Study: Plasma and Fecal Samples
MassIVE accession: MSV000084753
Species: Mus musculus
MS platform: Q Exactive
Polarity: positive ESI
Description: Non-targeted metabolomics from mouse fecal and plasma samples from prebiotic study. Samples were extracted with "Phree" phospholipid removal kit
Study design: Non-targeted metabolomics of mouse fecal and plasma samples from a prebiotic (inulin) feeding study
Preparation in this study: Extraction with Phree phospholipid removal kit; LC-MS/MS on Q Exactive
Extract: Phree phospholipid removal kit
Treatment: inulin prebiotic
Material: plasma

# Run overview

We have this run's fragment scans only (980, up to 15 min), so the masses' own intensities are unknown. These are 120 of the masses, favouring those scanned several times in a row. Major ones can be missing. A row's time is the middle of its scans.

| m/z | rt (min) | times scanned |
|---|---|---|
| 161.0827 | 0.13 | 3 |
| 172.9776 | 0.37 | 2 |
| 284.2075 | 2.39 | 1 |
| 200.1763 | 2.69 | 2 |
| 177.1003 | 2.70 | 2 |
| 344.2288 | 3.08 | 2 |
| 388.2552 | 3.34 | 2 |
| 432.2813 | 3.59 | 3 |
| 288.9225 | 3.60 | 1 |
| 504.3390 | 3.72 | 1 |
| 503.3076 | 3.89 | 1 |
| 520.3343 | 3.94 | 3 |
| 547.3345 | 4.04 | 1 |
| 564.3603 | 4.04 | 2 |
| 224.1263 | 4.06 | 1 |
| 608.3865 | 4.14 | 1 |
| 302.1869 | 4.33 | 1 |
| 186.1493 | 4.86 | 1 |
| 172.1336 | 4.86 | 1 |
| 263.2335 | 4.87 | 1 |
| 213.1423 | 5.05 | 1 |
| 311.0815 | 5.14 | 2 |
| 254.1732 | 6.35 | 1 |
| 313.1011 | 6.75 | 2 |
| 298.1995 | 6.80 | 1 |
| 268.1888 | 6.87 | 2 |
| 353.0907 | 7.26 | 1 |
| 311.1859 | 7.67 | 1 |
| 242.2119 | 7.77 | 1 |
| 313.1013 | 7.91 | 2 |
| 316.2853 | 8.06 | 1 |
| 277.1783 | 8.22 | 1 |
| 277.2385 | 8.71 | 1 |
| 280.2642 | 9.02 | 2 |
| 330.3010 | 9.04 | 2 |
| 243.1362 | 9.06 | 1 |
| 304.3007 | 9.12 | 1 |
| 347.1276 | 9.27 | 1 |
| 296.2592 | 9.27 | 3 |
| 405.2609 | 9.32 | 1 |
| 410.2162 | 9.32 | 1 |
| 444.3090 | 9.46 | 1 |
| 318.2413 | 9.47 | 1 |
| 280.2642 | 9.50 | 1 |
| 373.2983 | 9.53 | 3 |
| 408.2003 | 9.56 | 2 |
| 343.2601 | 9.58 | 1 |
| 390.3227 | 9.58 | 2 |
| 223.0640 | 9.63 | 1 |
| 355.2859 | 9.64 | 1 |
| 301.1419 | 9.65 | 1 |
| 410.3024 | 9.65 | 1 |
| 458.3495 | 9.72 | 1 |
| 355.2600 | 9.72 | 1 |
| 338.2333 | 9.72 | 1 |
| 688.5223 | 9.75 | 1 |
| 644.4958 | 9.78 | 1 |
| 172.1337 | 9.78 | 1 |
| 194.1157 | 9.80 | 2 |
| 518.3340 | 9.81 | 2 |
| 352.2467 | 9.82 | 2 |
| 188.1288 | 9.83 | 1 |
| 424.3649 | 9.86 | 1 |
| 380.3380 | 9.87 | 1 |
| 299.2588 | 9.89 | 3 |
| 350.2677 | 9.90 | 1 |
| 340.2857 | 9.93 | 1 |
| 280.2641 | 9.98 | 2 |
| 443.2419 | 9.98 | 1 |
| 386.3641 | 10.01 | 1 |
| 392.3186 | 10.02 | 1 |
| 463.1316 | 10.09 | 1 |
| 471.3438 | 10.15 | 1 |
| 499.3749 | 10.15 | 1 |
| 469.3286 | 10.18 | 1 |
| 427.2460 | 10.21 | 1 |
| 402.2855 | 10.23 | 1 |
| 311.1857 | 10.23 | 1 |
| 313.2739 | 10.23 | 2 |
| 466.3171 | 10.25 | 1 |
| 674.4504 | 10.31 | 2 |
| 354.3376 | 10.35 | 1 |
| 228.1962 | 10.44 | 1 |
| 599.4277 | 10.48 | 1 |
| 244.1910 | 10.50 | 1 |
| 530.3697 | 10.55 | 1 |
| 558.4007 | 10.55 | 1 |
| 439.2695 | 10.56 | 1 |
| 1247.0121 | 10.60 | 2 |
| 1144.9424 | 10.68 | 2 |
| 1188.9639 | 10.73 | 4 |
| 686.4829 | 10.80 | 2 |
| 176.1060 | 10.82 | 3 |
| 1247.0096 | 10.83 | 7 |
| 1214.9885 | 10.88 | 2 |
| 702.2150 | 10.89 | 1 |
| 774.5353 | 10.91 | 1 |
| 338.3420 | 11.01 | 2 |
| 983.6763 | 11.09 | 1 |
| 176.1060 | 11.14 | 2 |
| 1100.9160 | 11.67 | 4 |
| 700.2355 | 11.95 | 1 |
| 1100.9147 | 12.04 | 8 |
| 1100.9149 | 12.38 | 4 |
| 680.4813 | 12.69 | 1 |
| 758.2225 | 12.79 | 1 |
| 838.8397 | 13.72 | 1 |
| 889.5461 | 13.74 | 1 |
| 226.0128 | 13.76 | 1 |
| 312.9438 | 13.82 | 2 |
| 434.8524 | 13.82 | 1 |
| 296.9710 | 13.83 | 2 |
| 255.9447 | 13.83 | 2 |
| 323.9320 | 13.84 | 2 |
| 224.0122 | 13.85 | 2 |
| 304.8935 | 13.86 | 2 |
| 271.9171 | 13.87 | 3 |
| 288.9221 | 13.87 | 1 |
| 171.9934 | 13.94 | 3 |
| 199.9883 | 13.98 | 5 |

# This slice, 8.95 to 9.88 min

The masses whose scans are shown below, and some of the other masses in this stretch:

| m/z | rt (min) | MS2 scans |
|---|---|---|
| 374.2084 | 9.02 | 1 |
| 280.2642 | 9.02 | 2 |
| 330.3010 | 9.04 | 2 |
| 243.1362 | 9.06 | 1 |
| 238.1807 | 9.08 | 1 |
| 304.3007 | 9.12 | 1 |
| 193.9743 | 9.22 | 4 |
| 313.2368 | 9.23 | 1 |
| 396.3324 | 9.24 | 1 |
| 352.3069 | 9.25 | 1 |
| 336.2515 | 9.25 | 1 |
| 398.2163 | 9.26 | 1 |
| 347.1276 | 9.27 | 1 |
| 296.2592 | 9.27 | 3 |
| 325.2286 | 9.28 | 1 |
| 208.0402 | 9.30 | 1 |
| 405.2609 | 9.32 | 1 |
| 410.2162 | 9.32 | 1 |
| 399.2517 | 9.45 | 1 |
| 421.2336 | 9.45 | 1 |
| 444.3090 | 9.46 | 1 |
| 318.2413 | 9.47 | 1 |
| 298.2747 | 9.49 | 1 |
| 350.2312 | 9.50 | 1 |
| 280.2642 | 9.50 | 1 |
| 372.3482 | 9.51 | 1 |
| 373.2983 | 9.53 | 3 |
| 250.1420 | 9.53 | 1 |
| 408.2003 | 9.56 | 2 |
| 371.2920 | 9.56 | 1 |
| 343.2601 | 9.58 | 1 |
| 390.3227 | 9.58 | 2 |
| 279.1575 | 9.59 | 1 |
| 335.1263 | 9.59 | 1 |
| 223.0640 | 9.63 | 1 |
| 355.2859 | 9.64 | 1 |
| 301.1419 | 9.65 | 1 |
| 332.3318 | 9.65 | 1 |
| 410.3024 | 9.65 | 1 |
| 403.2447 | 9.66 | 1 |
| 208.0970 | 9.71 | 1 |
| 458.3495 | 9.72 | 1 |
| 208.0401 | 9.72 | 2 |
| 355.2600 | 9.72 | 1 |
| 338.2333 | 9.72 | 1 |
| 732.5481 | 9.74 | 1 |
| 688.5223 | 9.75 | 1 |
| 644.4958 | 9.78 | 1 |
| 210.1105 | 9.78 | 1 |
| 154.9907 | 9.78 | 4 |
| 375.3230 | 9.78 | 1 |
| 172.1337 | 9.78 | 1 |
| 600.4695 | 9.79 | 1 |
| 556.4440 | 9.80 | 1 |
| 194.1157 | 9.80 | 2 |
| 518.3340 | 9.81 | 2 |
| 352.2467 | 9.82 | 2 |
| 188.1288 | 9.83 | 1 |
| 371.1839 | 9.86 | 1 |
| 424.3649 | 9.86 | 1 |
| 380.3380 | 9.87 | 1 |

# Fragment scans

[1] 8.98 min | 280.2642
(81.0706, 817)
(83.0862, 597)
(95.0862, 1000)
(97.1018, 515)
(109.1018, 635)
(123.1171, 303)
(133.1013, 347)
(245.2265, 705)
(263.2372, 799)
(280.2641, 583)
Ion formula C18H34NO+; adduct and structure open.
Assigned peaks: 81.0706 C6H9+ (loss of C12H25NO); 83.0862 C6H11+ (loss of C12H23NO); 95.0862 C7H11+ (loss of C11H23NO); 97.1018 C7H13+ (loss of C11H21NO); 109.1018 C8H13+ (loss of C10H21NO); 123.1171 C9H15+ (loss of C9H19NO); 133.1013 C10H13+; 245.2265 C18H29+ (loss of H2O + NH3); 263.2372 C18H31O+ (loss of NH3); 280.2641 C18H34NO+ precursor

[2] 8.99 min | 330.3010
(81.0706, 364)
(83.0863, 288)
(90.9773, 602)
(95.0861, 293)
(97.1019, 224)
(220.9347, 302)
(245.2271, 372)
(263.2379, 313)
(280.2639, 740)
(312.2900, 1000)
Ion formula C19H40NO3+; adduct and structure open. Likely class: Fatty Acyls.
Assigned peaks: 81.0706 C6H9+; 83.0863 C6H11+; 95.0861 C7H11+; 97.1019 C7H13+; 245.2271 C18H29+; 263.2379 C18H31O+; 280.2639 C18H34NO+; 312.2900 C19H38NO2+ (loss of H2O)

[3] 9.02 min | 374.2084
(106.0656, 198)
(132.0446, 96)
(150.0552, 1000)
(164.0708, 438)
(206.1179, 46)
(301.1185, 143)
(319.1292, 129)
Ion C20H28N3O4+, likely [M+NH4]+ of C20H24N2O4; structure open. Likely class: Benzene and substituted derivatives.
Ranked candidates for C20H24N2O4 [M+NH4]+: COC(=O)Nc1ccc(Cc2ccc(NC(=O)OC(C)(C)C)cc2)cc1 (in silico): 0.10; CCCCOC(=O)Nc1ccc(Cc2ccc(NC(=O)OC)cc2)cc1: 0.05; something else: 0.85
Assigned peaks: 106.0656 C7H8N+; 132.0446 C8H6NO+; 150.0552 C8H8NO2+; 164.0708 C9H10NO2+; 206.1179 C12H16NO2+ (loss of C8H12N2O2); 301.1185 C16H17N2O4+ (loss of C4H11N)

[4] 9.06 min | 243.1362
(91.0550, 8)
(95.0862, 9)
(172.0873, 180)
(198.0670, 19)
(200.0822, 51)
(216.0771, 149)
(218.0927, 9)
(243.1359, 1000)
Ion formula C14H20NaO2+; adduct and structure open. Another ion of the same compound would help confirm this.
Assigned peaks: 91.0550 C7H7+ (loss of C7H13NaO2); 95.0862 C7H11+ (loss of C7H9NaO2); 172.0873 C10H13NaO+•; 200.0822 C11H13NaO2+•; 243.1359 C14H20NaO2+ precursor

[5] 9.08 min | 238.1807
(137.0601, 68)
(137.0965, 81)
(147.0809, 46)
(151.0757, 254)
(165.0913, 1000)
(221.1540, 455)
Ion formula C14H24NO2+; adduct and structure open.
Assigned peaks: 137.0601 C8H9O2+ (loss of C6H15N); 137.0965 C9H13O+ (loss of C5H11NO); 151.0757 C9H11O2+ (loss of C5H13N); 165.0913 C10H13O2+ (loss of C4H11N); 221.1540 C14H21O2+ (loss of NH3)

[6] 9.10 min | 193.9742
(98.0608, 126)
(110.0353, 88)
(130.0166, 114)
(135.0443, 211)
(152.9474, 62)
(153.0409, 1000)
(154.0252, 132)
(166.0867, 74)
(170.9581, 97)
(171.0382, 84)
No annotation.

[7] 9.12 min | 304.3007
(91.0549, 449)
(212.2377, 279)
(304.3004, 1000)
[M]+ of C21H38N: Benzododecinium, CCCCCCCCCCCC[N+](C)(C)Cc1ccccc1, or an isomer much like it. Likely class: Benzene and substituted derivatives.
Assigned peaks: 91.0549 C7H7+; 212.2377 C14H30N+ (loss of C7H8); 304.3004 C21H38N+ precursor

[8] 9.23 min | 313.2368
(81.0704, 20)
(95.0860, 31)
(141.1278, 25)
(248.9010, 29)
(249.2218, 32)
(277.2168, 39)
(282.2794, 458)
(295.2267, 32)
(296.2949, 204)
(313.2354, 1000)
By mass alone: 141.1278 C9H17O+, 95.0860 C7H11+.

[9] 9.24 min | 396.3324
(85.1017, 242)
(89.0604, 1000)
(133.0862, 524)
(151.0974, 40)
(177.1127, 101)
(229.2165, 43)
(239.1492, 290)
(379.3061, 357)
[M+NH4]+ of C20H42O6; a weak lead is 2-[2-[2-[2-(2-decoxyethoxy)ethoxy]ethoxy]ethoxy]ethanol, CCCCCCCCCCOCCOCCOCCOCCOCCO or something close to it. Likely class: Organooxygen compounds.
Assigned peaks: 85.1017 C6H13+; 89.0604 C4H9O2+; 133.0862 C6H13O3+; 151.0974 C6H15O4+; 177.1127 C8H17O4+; 239.1492 C10H23O6+ (loss of C10H23N); 379.3061 C20H43O6+ (loss of NH3)

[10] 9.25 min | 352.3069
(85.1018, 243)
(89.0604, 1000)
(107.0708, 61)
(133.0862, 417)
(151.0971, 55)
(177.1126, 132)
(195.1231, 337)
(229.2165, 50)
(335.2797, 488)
Ion C18H42NO5+, likely [M+NH4]+ of C18H38O5; structure open. Likely class: Organooxygen compounds.
Ranked candidates for C18H38O5 [M+NH4]+: 2-[2-[2-(2-decoxyethoxy)ethoxy]ethoxy]ethanol, CCCCCCCCCCOCCOCCOCCOCCO: 0.37; 2-[2-[2-[2-(8-methylnonoxy)ethoxy]ethoxy]ethoxy]ethanol, CC(C)CCCCCCCOCCOCCOCCOCCO: 0.05; something else: 0.58
Assigned peaks: 85.1018 C6H13+; 107.0708 C4H11O3+; 151.0971 C6H15O4+; 195.1231 C8H19O5+ (loss of C10H23N); 335.2797 C18H39O5+ (loss of NH3)

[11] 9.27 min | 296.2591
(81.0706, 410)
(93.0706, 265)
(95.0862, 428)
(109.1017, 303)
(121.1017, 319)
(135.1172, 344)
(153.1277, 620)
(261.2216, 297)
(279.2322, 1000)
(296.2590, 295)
Ion formula C18H34NO2+; adduct and structure open.
Assigned peaks: 81.0706 C6H9+; 93.0706 C7H9+; 95.0862 C7H11+; 109.1017 C8H13+ (loss of C10H21NO2); 121.1017 C9H13+ (loss of C9H21NO2); 135.1172 C10H15+ (loss of C8H19NO2); 153.1277 C10H17O+ (loss of C8H17NO); 261.2216 C18H29O+ (loss of H2O + NH3); 279.2322 C18H31O2+ (loss of NH3); 296.2590 C18H34NO2+ precursor

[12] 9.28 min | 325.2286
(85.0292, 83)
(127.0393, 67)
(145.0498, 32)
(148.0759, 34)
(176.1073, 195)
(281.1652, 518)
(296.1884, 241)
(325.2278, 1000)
Ion formula C21H29N2O+; adduct and structure open. Likely class: Benzene and substituted derivatives.
Assigned peaks: 148.0759 C9H10NO+ (loss of C12H19N); 176.1073 C11H14NO+ (loss of C10H15N); 281.1652 C18H21N2O+ (loss of C3H8); 296.1884 C19H24N2O+•; 325.2278 C21H29N2O+ precursor

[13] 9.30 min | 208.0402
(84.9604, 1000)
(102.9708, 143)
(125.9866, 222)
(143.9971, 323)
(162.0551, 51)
Likely calcium adduct ion: CaC7H10N3O2+.

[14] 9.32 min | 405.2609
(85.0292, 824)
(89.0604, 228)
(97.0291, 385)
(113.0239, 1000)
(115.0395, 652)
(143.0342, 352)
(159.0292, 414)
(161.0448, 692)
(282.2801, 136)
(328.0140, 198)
By mass alone: 115.0395 C5H7O3+, 113.0239 C5H5O3+, 97.0291 C5H5O2+, 89.0604 C4H9O2+, 85.0292 C4H5O2+.

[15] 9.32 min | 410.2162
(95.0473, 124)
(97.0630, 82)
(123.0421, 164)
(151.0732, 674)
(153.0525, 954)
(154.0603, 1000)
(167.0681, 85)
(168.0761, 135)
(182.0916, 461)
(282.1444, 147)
Tentative formulas, best first: C19H33NNaO7+ 0.13.

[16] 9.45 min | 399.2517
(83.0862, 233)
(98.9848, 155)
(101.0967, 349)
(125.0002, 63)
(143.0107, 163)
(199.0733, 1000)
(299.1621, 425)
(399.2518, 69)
Neutral formula C18H39O7P ([M+H]+); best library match Tri(butoxyethyl)phosphate, SMILES CCCCOCCOP(=O)(OCCOCCCC)OCCOCCCC. (Organic phosphoric acids and derivatives).
Assigned peaks: 83.0862 C6H11+; 98.9848 H4O4P+; 101.0967 C6H13O+ (piece *CCOCCCC); 125.0002 C2H6O4P+; 143.0107 C2H8O5P+; 199.0733 C6H16O5P+; 299.1621 C12H28O6P+ (piece *OP(=O)(OCCOCCCC)OCCOCCCC); 399.2518 C18H40O7P+ precursor

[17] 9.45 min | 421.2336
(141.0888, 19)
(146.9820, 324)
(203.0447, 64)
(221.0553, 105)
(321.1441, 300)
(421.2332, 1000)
Elutes with scan 16, and the two masses fit one molecule, C18H39O7P, as [M+H]+ there and [M+Na]+ here. The ion is then C18H39NaO7P+.
Ranked candidates for C18H39O7P [M+Na]+: Tri(butoxyethyl)phosphate, CCCCOCCOP(=O)(OCCOCCCC)OCCOCCCC: 0.17; something else: 0.83
Assigned peaks: 141.0888 C6H14NaO2+; 146.9820 C2H5NaO4P+; 203.0447 C6H13NaO4P+; 221.0553 C6H15NaO5P+; 321.1441 C12H27NaO6P+ (loss of C6H12O); 421.2332 C18H39NaO7P+ precursor

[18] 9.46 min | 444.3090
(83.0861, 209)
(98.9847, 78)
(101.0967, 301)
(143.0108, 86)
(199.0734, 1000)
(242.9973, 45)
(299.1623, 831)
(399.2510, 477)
Ion C20H47NO7P+, likely [M+NH4]+ of C20H43O7P; structure open.
Ranked candidates for C20H43O7P [M+NH4]+: CCCCCCOCCOP(=O)(OCCOCCCC)OCCOCCCC (in silico): 0.10; something else: 0.90
Assigned peaks: 83.0861 C6H11+; 98.9847 H4O4P+; 101.0967 C6H13O+; 143.0108 C2H8O5P+; 199.0734 C6H16O5P+; 299.1623 C12H28O6P+ (loss of C8H19NO); 399.2510 C18H40O7P+ (loss of C2H7N)

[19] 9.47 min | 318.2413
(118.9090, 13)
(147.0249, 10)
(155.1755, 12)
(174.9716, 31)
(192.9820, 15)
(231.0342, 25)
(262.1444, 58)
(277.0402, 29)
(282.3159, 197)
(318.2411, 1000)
Ion formula probably C18H33NNaO2+. Another ion of the same compound would help confirm this.

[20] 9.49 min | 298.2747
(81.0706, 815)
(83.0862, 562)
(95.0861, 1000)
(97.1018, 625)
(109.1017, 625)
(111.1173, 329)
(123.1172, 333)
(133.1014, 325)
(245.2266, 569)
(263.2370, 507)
Ion formula C18H36NO2+; adduct and structure open. Likely class: Fatty Acyls.
Assigned peaks: 81.0706 C6H9+; 83.0862 C6H11+; 95.0861 C7H11+; 97.1018 C7H13+; 109.1017 C8H13+ (loss of C10H23NO2); 111.1173 C8H15+ (loss of C10H21NO2); 123.1172 C9H15+ (loss of C9H21NO2); 133.1014 C10H13+; 245.2266 C18H29+ (loss of 2 H2O + NH3)

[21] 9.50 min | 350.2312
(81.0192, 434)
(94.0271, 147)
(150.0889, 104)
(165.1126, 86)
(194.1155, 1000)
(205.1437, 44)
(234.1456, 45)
Ion C18H33NNaO4+, likely [M+Na]+ of C18H33NO4; structure open.
Ranked candidates for C18H33NO4 [M+Na]+: 9-hydroxy-10-nitrooctadec-12-enal, CCCCCC=CCC(C(O)CCCCCCCC=O)[N+](=O)[O-]: 0.11; 10-hydroxy-9-nitrooctadec-12-enal, CCCCCC=CCC(O)C(CCCCCCCC=O)[N+](=O)[O-]: 0.06; something else: 0.83
Assigned peaks: 94.0271 C3H5NNaO+; 150.0889 C7H13NNaO+; 165.1126 C7H17O4+ (loss of C11H16NNa); 194.1155 C9H17NNaO2+ (loss of C9H16O2); 205.1437 C10H21O4+ (loss of C8H12NNa)

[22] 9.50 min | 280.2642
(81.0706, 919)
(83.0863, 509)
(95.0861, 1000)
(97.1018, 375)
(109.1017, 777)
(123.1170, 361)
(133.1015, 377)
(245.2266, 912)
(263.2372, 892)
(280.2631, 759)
Ion formula C18H34NO+; adduct and structure open. Likely class: Fatty Acyls.
Assigned peaks: 81.0706 C6H9+ (loss of C12H25NO); 83.0863 C6H11+ (loss of C12H23NO); 95.0861 C7H11+ (loss of C11H23NO); 97.1018 C7H13+ (loss of C11H21NO); 109.1017 C8H13+ (loss of C10H21NO); 123.1170 C9H15+ (loss of C9H19NO); 133.1015 C10H13+; 245.2266 C18H29+ (loss of H2O + NH3); 263.2372 C18H31O+ (loss of NH3); 280.2631 C18H34NO+ precursor

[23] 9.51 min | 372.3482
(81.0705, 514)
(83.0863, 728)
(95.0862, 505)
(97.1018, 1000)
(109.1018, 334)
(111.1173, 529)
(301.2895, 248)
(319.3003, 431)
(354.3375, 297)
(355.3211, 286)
Ion formula C22H46NO3+; adduct and structure open.
Assigned peaks: 81.0705 C6H9+; 83.0863 C6H11+; 95.0862 C7H11+; 97.1018 C7H13+; 109.1018 C8H13+; 111.1173 C8H15+; 301.2895 C22H37+; 319.3003 C22H39O+ (loss of 2 H2O + NH3); 354.3375 C22H44NO2+ (loss of H2O); 355.3211 C22H43O3+ (loss of NH3)

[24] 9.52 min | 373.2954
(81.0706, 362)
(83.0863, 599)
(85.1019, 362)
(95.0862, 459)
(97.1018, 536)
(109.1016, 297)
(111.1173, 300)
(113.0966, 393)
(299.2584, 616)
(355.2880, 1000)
Ion formula C21H41O5+; adduct and structure open.
Assigned peaks: 81.0706 C6H9+; 83.0863 C6H11+; 85.1019 C6H13+; 95.0862 C7H11+; 97.1018 C7H13+; 109.1016 C8H13+; 111.1173 C8H15+; 113.0966 C7H13O+; 299.2584 C18H35O3+ (loss of C3H6O2)

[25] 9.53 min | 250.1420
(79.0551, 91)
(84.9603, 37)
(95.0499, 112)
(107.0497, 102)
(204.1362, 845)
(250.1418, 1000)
Tentative formulas, best first: C12H21NNaO3+ 0.19. Neutral losses: CH2O2 to 204.1362. By mass alone: 95.0499 C6H7O+, 79.0551 C6H7+.

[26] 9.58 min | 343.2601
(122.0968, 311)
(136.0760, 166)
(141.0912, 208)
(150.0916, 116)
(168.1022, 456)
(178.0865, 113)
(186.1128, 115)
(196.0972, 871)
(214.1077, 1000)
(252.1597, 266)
Ion C18H35N2O4+, likely [M+NH4]+ of C18H31NO4; structure open.
Assigned peaks: 122.0968 C8H12N+; 136.0760 C8H10NO+; 141.0912 C8H13O2+; 150.0916 C9H12NO+; 168.1022 C9H14NO2+ (loss of C9H21NO2); 178.0865 C10H12NO2+; 186.1128 C9H16NO3+ (loss of C9H19NO); 214.1077 C10H16NO4+ (loss of C8H19N)

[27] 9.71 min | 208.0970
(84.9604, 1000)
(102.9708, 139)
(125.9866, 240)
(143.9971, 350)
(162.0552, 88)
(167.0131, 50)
Likely calcium adduct ion: CaC5H18N3O3+.

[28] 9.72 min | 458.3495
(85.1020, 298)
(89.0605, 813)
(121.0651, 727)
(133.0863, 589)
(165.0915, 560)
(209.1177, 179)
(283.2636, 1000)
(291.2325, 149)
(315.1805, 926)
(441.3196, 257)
Ion C25H48NO6+, likely [M+NH4]+ of C25H44O6; structure open. Likely class: Benzene and substituted derivatives.
Ranked candidates for C25H44O6 [M+NH4]+: CCCCCCC(C)(C)c1ccc(OCCOCCOCCOCCOCCO)cc1: 0.28; CCCCCCCCCc1ccc(OCCOCCOCCOCCOCCO)cc1: 0.14; something else: 0.58
Assigned peaks: 85.1020 C6H13+; 121.0651 C8H9O+; 165.0915 C10H13O2+; 209.1177 C12H17O3+; 283.2636 C18H35O2+ (loss of C7H13NO4); 315.1805 C16H27O6+ (loss of C9H21N)

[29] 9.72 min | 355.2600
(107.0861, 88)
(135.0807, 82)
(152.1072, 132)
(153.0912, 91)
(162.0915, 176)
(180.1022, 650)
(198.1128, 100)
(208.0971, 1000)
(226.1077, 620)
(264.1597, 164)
Ion C19H35N2O4+, likely [M+NH4]+ of C19H31NO4; structure open.
Assigned peaks: 107.0861 C8H11+; 135.0807 C9H11O+; 152.1072 C9H14NO+; 153.0912 C9H13O2+; 162.0915 C10H12NO+; 180.1022 C10H14NO2+ (loss of C9H21NO2); 198.1128 C10H16NO3+ (loss of C9H19NO); 226.1077 C11H16NO4+ (loss of C8H19N)

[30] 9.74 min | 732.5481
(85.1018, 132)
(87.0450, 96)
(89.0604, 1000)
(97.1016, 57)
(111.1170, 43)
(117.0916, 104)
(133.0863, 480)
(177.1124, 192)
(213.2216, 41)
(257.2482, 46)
[M+NH4]+ of C36H74O13; a weak lead is CCCCCCCCCCCCOCCOCCOCCOCCOCCOCCOCCOCCOCCOCCOCCOCCO or something close to it. Likely class: Organooxygen compounds.
Assigned peaks: 85.1018 C6H13+; 87.0450 C4H7O2+; 89.0604 C4H9O2+; 97.1016 C7H13+; 111.1170 C8H15+; 117.0916 C6H13O2+; 133.0863 C6H13O3+; 177.1124 C8H17O4+; 213.2216 C14H29O+; 257.2482 C16H33O2+

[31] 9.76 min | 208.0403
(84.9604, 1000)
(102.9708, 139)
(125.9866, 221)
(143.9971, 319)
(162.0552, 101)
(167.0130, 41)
Likely calcium adduct ion: CaC7H10N3O2+.

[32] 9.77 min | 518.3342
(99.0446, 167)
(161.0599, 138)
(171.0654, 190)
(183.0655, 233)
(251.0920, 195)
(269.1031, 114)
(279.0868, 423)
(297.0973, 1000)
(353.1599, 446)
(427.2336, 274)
Ion formula probably C26H48NO9+. A better scan would help confirm this. Some main peaks are unassigned, so the spectrum may be mixed.

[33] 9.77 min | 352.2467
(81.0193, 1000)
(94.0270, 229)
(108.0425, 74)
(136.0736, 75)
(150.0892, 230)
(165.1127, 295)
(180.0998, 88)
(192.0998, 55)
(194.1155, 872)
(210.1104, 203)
Ion C18H35NNaO4+, likely [M+Na]+ of C18H35NO4; structure open.
Ranked candidates for C18H35NO4 [M+Na]+: CCCCCCCCC1OOC(CCCCCCCC(N)=O)O1 (in silico): 0.19; something else: 0.81
Assigned peaks: 94.0270 C3H5NNaO+; 108.0425 C4H7NNaO+; 136.0736 C6H11NNaO+; 150.0892 C7H13NNaO+; 165.1127 C7H17O4+ (loss of C11H18NNa); 180.0998 C8H15NNaO2+ (loss of C10H20O2); 192.0998 C9H15NNaO2+ (loss of C9H20O2); 194.1155 C9H17NNaO2+ (loss of C9H18O2); 210.1104 C9H17NNaO3+ (loss of C9H18O)

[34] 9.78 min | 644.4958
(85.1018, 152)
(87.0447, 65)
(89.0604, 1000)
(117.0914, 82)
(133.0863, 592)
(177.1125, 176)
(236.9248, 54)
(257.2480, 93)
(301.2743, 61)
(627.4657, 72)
[M+NH4]+ of C32H66O11; a weak lead is CCCCCCCCCCCCOCCOCCOCCOCCOCCOCCOCCOCCOCCOCCO or something close to it. Likely class: Organooxygen compounds.
Assigned peaks: 85.1018 C6H13+; 87.0447 C4H7O2+; 89.0604 C4H9O2+; 117.0914 C6H13O2+; 133.0863 C6H13O3+; 177.1125 C8H17O4+; 257.2480 C16H33O2+; 301.2743 C18H37O3+

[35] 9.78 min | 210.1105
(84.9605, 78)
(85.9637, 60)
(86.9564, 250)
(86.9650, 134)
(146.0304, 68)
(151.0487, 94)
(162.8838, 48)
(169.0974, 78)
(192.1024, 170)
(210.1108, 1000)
Ion formula C9H17NNaO3+; adduct and structure open. Another ion of the same compound would help confirm this.

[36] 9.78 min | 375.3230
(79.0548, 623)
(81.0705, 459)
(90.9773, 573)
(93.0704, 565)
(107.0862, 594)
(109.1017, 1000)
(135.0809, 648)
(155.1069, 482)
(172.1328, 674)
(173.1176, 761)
By mass alone: 135.0809 C9H11O+, 109.1017 C8H13+, 107.0862 C8H11+, 93.0704 C7H9+, 81.0705 C6H9+, 79.0548 C6H7+.

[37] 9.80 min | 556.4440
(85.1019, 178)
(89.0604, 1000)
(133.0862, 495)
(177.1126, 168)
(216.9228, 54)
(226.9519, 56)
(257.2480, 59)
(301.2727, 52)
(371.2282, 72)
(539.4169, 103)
[M+NH4]+ of C28H58O9; a weak lead is Octaethylene glycol monododecyl ether, CCCCCCCCCCCCOCCOCCOCCOCCOCCOCCOCCOCCO or something close to it. Likely class: Organooxygen compounds.
Assigned peaks: 85.1019 C6H13+; 89.0604 C4H9O2+; 133.0862 C6H13O3+; 177.1126 C8H17O4+; 257.2480 C16H33O2+; 371.2282 C16H35O9+ (loss of C12H27N); 539.4169 C28H59O9+ (loss of NH3)

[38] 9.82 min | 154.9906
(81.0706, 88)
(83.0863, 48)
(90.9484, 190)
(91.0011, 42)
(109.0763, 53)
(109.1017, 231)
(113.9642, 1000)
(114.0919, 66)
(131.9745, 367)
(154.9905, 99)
Likely iron adduct ion: FeC4H7N2O+.

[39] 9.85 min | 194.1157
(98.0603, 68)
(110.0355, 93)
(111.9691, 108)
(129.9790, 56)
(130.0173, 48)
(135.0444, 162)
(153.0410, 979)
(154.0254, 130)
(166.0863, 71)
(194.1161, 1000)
Ion formula C9H17NNaO2+; adduct and structure open. Another ion of the same compound would help confirm this. Some main peaks are unassigned, so the spectrum may be mixed.

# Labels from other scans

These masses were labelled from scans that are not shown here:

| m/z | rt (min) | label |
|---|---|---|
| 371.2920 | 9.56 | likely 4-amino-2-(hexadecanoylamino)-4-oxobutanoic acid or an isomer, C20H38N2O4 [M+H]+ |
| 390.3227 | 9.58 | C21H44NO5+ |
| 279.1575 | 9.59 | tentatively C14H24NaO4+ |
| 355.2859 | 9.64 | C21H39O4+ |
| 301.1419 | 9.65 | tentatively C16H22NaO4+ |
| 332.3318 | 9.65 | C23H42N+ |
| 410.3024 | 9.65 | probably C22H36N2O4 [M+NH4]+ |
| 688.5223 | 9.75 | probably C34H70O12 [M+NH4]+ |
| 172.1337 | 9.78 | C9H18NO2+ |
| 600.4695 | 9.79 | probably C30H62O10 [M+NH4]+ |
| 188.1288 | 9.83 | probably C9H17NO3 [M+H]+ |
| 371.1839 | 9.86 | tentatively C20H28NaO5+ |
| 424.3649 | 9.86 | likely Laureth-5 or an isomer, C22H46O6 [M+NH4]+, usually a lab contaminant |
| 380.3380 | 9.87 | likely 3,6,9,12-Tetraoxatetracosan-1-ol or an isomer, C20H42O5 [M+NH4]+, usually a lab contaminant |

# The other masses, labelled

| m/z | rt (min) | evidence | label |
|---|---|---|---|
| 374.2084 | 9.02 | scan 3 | probably C20H24N2O4 [M+NH4]+ |
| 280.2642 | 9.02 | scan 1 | C18H34NO+ |
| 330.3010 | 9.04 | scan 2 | C19H40NO3+ |
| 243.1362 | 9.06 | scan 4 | probably C14H20NaO2+ |
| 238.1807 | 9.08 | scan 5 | C14H24NO2+ |
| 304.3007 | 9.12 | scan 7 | Benzododecinium or an isomer, C21H38N [M]+, usually a lab contaminant |
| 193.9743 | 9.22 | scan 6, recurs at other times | unlabelled (perhaps background, or a peak's tail) |
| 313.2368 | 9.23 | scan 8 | unlabelled |
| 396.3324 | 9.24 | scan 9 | tentatively 2-[2-[2-[2-(2-decoxyethoxy)ethoxy]ethoxy]ethoxy]ethanol or an isomer, C20H42O6 [M+NH4]+, usually a lab contaminant |
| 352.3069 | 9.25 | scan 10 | probably C18H38O5 [M+NH4]+ |
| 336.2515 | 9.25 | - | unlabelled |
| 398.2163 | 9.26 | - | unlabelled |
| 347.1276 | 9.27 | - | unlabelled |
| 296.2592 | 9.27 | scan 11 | C18H34NO2+ |
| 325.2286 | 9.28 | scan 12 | C21H29N2O+ |
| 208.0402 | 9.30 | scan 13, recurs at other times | probably a calcium adduct ion (perhaps background, or a peak's tail) |
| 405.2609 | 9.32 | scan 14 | unlabelled |
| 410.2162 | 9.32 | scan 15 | unlabelled |
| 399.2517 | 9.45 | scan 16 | putatively Tri(butoxyethyl)phosphate, C18H39O7P [M+H]+, usually a lab contaminant |
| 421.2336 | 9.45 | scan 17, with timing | probably [M+Na]+ of the molecule that gives 399.2517 (putatively Tri(butoxyethyl)phosphate), usually a lab contaminant |
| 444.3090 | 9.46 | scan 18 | probably C20H43O7P [M+NH4]+ |
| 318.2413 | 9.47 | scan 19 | tentatively C18H33NNaO2+ |
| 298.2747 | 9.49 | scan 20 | C18H36NO2+ |
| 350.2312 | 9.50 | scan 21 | probably C18H33NO4 [M+Na]+ |
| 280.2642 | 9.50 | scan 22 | C18H34NO+ |
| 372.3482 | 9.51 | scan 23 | C22H46NO3+ |
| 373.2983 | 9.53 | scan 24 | C21H41O5+ |
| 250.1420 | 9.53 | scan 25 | unlabelled |
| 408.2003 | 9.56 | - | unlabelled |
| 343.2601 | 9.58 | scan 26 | probably C18H31NO4 [M+NH4]+ |
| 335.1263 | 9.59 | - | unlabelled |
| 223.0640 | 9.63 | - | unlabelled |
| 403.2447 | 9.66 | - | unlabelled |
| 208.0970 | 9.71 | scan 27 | probably a calcium adduct ion |
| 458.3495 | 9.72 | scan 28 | probably C25H44O6 [M+NH4]+ |
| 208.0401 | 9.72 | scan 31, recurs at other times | probably a calcium adduct ion (perhaps background, or a peak's tail) |
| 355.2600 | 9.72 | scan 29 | probably C19H31NO4 [M+NH4]+ |
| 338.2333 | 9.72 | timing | probably [M+H]+ of the molecule that gives 355.2600 (C19H31NO4) |
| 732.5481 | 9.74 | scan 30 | tentatively CCCCCCCCCCCCOCCOCCOCCOCCOCCOCCOCCOCCOCCOCCOCCOCCO or an isomer, C36H74O13 [M+NH4]+, usually a lab contaminant |
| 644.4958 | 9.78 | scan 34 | tentatively CCCCCCCCCCCCOCCOCCOCCOCCOCCOCCOCCOCCOCCOCCO or an isomer, C32H66O11 [M+NH4]+, usually a lab contaminant |
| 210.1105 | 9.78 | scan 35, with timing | probably [M+Na]+ of the molecule that gives 188.1288 (C9H17NO3) |
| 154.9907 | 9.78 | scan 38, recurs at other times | probably an iron adduct ion (perhaps background, or a peak's tail) |
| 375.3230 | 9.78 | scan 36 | unlabelled |
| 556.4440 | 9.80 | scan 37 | tentatively Octaethylene glycol monododecyl ether or an isomer, C28H58O9 [M+NH4]+, usually a lab contaminant |
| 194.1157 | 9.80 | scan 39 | probably C9H17NNaO2+ (the spectrum may be mixed) |
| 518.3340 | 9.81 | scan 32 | tentatively C26H48NO9+ (the spectrum may be mixed) |
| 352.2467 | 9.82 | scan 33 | probably C18H35NO4 [M+Na]+ |

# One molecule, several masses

- At 9.45 min, 2 masses probably come from one molecule, putatively Tri(butoxyethyl)phosphate (C18H39O7P), usually a lab contaminant: 399.2517 [M+H]+ and 421.2336 [M+Na]+.
- At 9.72 min, 2 masses probably come from one molecule, C19H31NO4: 355.2600 [M+NH4]+ and 338.2333 [M+H]+.
- At 9.83 min, 2 masses probably come from one molecule, C9H17NO3: 188.1288 [M+H]+ and 210.1105 [M+Na]+.